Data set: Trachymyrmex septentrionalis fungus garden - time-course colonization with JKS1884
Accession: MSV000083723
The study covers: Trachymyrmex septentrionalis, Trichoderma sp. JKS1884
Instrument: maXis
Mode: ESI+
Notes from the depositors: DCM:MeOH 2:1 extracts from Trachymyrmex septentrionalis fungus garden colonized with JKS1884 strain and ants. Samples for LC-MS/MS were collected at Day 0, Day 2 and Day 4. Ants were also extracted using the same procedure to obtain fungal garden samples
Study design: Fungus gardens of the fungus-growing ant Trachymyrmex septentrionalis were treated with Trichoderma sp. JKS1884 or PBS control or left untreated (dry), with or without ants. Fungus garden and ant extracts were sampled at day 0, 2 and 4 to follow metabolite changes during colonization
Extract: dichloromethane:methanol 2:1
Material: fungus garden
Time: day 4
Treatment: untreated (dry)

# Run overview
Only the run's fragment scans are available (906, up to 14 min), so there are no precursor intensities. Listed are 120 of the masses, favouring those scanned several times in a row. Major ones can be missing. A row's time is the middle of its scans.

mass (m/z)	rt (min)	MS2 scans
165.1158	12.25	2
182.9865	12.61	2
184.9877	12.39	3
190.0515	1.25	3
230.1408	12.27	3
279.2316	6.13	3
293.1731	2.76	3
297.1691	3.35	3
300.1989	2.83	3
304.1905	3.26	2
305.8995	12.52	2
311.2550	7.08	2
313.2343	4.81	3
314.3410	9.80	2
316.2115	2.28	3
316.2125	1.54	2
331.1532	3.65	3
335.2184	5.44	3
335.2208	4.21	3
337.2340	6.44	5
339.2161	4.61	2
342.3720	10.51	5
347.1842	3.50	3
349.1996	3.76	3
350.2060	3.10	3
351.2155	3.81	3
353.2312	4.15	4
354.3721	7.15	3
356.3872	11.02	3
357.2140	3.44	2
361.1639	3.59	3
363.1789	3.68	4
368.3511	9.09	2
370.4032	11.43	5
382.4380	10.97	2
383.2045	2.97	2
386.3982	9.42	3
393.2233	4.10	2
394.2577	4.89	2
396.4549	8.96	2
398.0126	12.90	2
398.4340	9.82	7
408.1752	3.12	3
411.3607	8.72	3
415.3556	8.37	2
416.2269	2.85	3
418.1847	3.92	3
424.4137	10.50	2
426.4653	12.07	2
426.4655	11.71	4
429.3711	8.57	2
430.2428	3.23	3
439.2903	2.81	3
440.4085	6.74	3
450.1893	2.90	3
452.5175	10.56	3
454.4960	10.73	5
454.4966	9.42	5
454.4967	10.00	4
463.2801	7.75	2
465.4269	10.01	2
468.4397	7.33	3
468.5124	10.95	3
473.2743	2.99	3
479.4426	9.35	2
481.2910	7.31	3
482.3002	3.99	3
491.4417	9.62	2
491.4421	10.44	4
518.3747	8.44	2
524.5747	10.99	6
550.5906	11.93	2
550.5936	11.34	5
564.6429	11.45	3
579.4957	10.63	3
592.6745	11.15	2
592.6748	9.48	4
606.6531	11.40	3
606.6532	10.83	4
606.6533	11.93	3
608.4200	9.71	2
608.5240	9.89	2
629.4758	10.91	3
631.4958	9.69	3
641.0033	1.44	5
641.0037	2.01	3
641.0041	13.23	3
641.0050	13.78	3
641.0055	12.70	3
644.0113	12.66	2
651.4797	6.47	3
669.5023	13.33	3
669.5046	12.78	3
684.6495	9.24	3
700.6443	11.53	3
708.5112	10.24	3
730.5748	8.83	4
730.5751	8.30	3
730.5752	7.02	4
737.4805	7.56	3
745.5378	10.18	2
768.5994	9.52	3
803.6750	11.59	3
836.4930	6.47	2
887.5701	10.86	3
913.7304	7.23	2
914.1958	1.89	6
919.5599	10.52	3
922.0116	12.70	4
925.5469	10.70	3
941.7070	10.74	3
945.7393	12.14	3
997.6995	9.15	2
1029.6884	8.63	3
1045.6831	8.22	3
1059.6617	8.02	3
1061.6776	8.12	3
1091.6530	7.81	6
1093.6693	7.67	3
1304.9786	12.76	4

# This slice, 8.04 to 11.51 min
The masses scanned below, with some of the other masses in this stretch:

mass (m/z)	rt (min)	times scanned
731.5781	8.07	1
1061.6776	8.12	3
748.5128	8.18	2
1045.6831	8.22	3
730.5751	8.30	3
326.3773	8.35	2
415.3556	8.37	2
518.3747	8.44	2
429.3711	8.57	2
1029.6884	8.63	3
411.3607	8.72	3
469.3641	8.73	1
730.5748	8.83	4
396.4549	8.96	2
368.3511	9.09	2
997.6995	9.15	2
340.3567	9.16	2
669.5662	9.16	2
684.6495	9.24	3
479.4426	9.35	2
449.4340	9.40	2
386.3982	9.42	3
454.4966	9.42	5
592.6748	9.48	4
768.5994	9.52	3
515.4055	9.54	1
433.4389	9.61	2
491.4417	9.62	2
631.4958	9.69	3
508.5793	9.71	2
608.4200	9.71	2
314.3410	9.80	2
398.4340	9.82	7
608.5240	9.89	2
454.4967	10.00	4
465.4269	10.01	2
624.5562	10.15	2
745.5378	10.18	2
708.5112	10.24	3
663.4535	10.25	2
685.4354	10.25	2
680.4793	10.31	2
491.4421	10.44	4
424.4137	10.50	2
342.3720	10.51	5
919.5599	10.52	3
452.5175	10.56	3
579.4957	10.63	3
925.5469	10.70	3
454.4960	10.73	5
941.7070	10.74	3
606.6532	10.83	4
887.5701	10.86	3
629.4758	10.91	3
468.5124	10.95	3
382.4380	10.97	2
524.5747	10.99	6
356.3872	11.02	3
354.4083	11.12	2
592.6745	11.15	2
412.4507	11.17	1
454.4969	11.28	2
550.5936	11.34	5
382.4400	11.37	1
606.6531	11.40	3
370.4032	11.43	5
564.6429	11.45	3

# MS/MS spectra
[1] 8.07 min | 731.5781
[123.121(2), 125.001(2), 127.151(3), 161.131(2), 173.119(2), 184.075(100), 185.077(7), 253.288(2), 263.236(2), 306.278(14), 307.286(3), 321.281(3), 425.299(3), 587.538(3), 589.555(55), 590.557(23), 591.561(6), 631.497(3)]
Tentative composition C41H81NO7P+. Estimated probability 0.89. Class: Glycerophospholipids. The selected precursor is its M+1 isotope peak.

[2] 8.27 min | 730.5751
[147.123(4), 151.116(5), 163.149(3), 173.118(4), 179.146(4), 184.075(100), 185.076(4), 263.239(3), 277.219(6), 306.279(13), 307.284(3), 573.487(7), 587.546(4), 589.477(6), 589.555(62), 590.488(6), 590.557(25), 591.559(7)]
Composition C41H81NO7P+; not identified further. Estimated probability 0.99. Class: Glycerophospholipids.
Peak assignments: 173.118 C9H17O3+; 184.075 C5H15NO4P+; 277.219 C18H29O2+; 589.555 C39H73O3+ (loss of C2H8NO4P)

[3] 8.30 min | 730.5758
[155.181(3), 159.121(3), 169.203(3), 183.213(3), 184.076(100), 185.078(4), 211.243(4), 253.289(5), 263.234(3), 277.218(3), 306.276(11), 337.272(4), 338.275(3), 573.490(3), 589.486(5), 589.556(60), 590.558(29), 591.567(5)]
Composition C41H81NO7P+; not identified further. Estimated probability 0.99. Class: Glycerophospholipids.
Peak assignments: 184.076 C12H10NO+; 253.289 C18H37+; 589.556 C39H73O3+ (loss of C2H8NO4P)

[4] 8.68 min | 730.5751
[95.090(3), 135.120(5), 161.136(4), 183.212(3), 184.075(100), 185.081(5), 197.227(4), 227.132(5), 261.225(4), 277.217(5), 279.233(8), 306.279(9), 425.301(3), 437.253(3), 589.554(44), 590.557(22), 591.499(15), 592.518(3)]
Composition C41H81NO7P+; not identified further. Estimated probability 0.99. Class: Glycerophospholipids.
Peak assignments: 184.075 C5H15NO4P+; 277.217 C18H29O2+; 279.233 C18H31O2+

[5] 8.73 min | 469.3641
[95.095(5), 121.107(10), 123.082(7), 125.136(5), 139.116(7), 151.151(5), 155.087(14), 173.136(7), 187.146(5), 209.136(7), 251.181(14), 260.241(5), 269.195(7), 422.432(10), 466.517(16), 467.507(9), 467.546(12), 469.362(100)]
Small ions: 155.087 C12H11+.

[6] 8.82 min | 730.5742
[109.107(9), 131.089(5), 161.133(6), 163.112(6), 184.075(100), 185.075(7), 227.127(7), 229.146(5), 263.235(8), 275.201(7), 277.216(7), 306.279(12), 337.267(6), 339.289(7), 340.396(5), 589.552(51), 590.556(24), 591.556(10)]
Composition C41H81NO7P+; not identified further. Estimated probability 0.99. Class: Glycerophospholipids.
Peak assignments: 161.133 C12H17+; 163.112 C11H15O+; 184.075 C5H15NO4P+; 227.127 C12H19O4+; 229.146 C12H21O4+; 275.201 C18H27O2+; 277.216 C18H29O2+; 306.279 C20H36NO+; 340.396 C23H50N+

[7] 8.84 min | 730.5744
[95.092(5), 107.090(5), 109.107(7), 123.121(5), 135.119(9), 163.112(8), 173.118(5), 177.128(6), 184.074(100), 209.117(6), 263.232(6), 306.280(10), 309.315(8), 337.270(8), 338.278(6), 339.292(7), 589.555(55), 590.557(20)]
Composition C41H81NO7P+; not identified further. Estimated probability 0.99. Class: Glycerophospholipids.
Peak assignments: 163.112 C11H15O+; 173.118 C9H17O3+; 177.128 C12H17O+; 184.074 C5H15NO4P+; 209.117 C12H17O3+; 306.280 C20H36NO+; 309.315 C21H41O+; 339.292 C21H39O3+; 589.555 C39H73O3+ (loss of C2H8NO4P)

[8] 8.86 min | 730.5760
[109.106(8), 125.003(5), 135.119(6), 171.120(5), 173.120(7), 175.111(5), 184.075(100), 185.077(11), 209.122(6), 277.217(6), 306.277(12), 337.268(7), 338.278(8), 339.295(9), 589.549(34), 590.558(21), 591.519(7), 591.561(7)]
Composition C41H81NO7P+; not identified further. Estimated probability 0.99. Class: Glycerophospholipids.
Peak assignments: 184.075 C5H15NO4P+; 277.217 C18H29O2+

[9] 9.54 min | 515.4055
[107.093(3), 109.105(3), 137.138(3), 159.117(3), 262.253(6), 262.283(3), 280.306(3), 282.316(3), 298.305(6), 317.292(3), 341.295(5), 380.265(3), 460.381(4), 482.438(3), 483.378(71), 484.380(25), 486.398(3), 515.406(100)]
Tentative composition C31H56NaO4+.

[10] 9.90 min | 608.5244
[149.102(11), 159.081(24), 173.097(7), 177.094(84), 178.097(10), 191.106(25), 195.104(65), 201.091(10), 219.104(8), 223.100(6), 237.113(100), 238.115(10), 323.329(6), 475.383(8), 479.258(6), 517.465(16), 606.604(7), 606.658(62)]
Composition C37H70NO5+; not identified further. Estimated probability 0.91.
Peak assignments: 159.081 C11H11O+; 173.097 C12H13O+; 195.104 C14H13N+•; 201.091 C13H13O2+; 219.104 C13H15O3+; 237.113 C13H17O4+; 517.465 C34H61O3+ (loss of C3H9NO2)

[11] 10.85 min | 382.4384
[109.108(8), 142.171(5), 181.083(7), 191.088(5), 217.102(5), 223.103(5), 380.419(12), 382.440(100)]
Tentative composition C26H56N+. This scan alone may not settle the call.

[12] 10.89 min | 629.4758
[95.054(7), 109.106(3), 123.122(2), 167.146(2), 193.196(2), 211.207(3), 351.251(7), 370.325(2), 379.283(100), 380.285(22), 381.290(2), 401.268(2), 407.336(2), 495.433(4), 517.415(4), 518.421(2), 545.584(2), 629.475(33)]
Tentative composition C37H66NaO6+.
Peak assignments: 351.251 C19H36NaO4+; 379.283 C21H40NaO4+; 629.475 C37H66NaO6+ (precursor)

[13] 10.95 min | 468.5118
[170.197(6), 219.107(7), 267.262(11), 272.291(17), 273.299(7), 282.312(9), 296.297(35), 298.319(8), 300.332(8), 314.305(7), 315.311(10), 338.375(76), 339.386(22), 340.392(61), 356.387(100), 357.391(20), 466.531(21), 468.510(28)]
Composition C31H66NO+; not identified further. This scan alone may not settle the call.

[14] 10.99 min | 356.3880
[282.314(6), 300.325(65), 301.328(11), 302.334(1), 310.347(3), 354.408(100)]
Tentative composition C23H50NO+. Possibly formed in the source. Some main peaks are unassigned, so the spectrum may be mixed.

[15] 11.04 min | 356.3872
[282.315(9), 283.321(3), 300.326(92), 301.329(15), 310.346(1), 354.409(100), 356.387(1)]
Tentative composition C23H50NO+. Possibly formed in the source.

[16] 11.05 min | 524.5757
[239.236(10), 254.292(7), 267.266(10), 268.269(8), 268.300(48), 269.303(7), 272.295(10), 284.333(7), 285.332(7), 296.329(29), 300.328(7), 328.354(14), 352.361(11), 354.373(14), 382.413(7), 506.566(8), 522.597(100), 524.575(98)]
Tentative composition C35H74NO+.

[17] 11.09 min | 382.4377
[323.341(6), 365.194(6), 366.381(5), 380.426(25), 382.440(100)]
Tentative composition C26H56N+. This scan alone may not settle the call.

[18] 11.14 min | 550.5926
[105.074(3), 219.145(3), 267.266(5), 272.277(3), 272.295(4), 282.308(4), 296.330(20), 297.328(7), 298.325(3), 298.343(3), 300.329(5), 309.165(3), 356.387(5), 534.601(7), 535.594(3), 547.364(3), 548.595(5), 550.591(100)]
Tentative composition C37H76NO+.

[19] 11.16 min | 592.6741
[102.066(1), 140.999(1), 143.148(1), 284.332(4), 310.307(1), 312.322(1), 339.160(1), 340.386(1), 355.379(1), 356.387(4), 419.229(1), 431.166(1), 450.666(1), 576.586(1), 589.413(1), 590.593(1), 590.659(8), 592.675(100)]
Composition C41H86N+; not identified further. This scan alone may not settle the call.

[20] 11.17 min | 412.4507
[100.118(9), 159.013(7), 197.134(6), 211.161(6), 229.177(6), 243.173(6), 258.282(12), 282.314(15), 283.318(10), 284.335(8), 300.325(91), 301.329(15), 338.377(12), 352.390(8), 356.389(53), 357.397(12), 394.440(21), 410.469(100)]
Tentative composition C27H58NO+. This scan alone may not settle the call.

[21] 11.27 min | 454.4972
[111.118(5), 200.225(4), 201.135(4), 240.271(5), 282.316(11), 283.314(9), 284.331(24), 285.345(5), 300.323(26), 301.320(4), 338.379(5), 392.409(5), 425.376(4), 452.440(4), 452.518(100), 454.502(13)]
Tentative composition C30H64NO+. This scan alone may not settle the call.

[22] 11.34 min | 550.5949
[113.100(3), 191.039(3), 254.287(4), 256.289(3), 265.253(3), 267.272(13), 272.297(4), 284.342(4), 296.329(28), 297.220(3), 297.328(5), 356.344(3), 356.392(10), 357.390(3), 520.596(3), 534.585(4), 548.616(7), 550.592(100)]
Tentative composition C37H76NO+. This scan alone may not settle the call.

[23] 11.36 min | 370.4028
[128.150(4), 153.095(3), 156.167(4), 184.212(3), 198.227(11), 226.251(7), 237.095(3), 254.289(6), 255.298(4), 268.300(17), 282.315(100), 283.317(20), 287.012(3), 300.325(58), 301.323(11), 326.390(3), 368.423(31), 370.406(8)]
Tentative composition C24H52NO+. This scan alone may not settle the call.

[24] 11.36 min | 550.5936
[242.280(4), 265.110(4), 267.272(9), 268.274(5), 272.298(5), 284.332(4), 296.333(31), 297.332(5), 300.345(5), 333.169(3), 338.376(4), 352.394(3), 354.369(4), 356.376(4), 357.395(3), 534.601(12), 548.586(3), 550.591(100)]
Tentative composition C37H76NO+. This scan alone may not settle the call.

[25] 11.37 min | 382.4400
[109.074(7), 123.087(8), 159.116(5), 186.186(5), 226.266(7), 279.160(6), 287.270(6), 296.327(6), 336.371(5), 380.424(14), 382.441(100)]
Tentative composition C26H56N+.

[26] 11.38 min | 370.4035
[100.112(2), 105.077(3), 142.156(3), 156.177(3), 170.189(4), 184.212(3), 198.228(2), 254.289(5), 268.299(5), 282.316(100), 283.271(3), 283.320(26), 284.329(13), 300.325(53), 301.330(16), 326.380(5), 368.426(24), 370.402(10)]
Tentative composition C24H52NO+. This scan alone may not settle the call.

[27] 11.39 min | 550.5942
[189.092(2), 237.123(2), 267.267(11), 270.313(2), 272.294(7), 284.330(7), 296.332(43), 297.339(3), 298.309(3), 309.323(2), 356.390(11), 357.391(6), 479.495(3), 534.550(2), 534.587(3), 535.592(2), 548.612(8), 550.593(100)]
Tentative composition C37H76NO+. This scan alone may not settle the call. Estimated probability 0.78.
Peak assignments: 296.332 C20H42N+; 356.390 C23H50NO+ (loss of C14H26); 550.593 C37H76NO+ (precursor)

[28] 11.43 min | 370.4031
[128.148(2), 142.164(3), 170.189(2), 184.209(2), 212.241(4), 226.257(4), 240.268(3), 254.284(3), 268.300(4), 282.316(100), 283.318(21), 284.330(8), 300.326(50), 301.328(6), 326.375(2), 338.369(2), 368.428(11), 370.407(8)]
Tentative composition C24H52NO+. This scan alone may not settle the call. Estimated probability 0.86.
Peak assignments: 268.300 C18H38N+ (loss of C6H14O); 282.316 C19H40N+ (loss of C5H12O); 300.326 C19H42NO+ (loss of C5H10); 370.407 C24H52NO+ (precursor)

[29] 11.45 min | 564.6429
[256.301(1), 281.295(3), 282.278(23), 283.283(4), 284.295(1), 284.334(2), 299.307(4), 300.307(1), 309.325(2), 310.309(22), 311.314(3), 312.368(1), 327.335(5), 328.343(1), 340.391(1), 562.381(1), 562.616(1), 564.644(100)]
Tentative composition C39H82N+. This scan alone may not settle the call.

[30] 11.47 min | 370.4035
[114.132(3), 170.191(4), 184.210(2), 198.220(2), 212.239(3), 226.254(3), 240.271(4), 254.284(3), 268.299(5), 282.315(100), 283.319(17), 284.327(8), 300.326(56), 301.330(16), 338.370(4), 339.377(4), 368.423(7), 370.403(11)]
Tentative composition C24H52NO+. This scan alone may not settle the call. Estimated probability 0.86.
Peak assignments: 170.191 C11H24N+; 240.271 C16H34N+ (loss of C8H18O); 282.315 C19H40N+ (loss of C5H12O); 370.403 C24H52NO+ (precursor)

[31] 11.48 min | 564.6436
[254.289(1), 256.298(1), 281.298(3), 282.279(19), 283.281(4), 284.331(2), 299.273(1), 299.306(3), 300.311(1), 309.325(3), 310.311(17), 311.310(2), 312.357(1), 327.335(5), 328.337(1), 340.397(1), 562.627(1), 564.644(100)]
Tentative composition C39H82N+. This scan alone may not settle the call.

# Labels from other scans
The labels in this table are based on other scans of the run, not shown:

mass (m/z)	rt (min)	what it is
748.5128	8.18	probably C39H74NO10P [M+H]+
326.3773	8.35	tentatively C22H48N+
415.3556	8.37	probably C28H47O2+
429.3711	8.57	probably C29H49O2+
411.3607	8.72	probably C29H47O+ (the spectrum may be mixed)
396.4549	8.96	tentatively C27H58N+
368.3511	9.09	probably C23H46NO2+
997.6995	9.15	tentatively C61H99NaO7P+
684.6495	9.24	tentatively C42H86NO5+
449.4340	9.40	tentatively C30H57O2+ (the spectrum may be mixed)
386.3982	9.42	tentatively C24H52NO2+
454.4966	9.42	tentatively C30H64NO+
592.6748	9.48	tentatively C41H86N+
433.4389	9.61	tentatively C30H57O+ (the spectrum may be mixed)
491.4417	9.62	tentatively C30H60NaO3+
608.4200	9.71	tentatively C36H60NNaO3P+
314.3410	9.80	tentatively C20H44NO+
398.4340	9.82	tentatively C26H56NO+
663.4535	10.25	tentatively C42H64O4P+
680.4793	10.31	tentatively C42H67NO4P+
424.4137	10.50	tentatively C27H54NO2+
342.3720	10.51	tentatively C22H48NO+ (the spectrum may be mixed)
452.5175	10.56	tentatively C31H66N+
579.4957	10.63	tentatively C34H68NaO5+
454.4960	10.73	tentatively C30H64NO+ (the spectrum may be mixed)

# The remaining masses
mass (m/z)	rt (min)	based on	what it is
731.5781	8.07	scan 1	perhaps an isotope peak of C41H81NO7P+
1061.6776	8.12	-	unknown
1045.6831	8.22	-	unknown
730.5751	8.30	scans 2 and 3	C41H81NO7P+
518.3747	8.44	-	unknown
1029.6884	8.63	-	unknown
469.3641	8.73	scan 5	unknown
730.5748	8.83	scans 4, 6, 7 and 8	C41H81NO7P+
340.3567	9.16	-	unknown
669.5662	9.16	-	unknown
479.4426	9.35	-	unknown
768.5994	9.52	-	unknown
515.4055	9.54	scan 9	tentatively C31H56NaO4+
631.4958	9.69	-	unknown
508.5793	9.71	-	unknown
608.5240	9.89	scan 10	C37H70NO5+
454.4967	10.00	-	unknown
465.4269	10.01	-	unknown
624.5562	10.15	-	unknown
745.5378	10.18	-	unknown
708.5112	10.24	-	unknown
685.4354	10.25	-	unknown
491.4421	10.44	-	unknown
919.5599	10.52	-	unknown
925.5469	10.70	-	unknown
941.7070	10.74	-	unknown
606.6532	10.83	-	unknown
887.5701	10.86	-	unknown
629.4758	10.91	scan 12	tentatively C37H66NaO6+
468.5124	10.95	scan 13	probably C31H66NO+
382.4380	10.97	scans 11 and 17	tentatively C26H56N+
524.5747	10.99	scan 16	tentatively C35H74NO+
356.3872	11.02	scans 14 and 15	tentatively C23H50NO+ (the spectrum may be mixed)
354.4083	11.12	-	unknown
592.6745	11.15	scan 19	probably C41H86N+
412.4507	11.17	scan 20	tentatively C27H58NO+
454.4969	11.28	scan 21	tentatively C30H64NO+
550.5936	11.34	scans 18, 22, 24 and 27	tentatively C37H76NO+
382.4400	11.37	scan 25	tentatively C26H56N+
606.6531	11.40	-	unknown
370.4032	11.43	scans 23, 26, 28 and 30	tentatively C24H52NO+
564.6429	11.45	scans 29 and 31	tentatively C39H82N+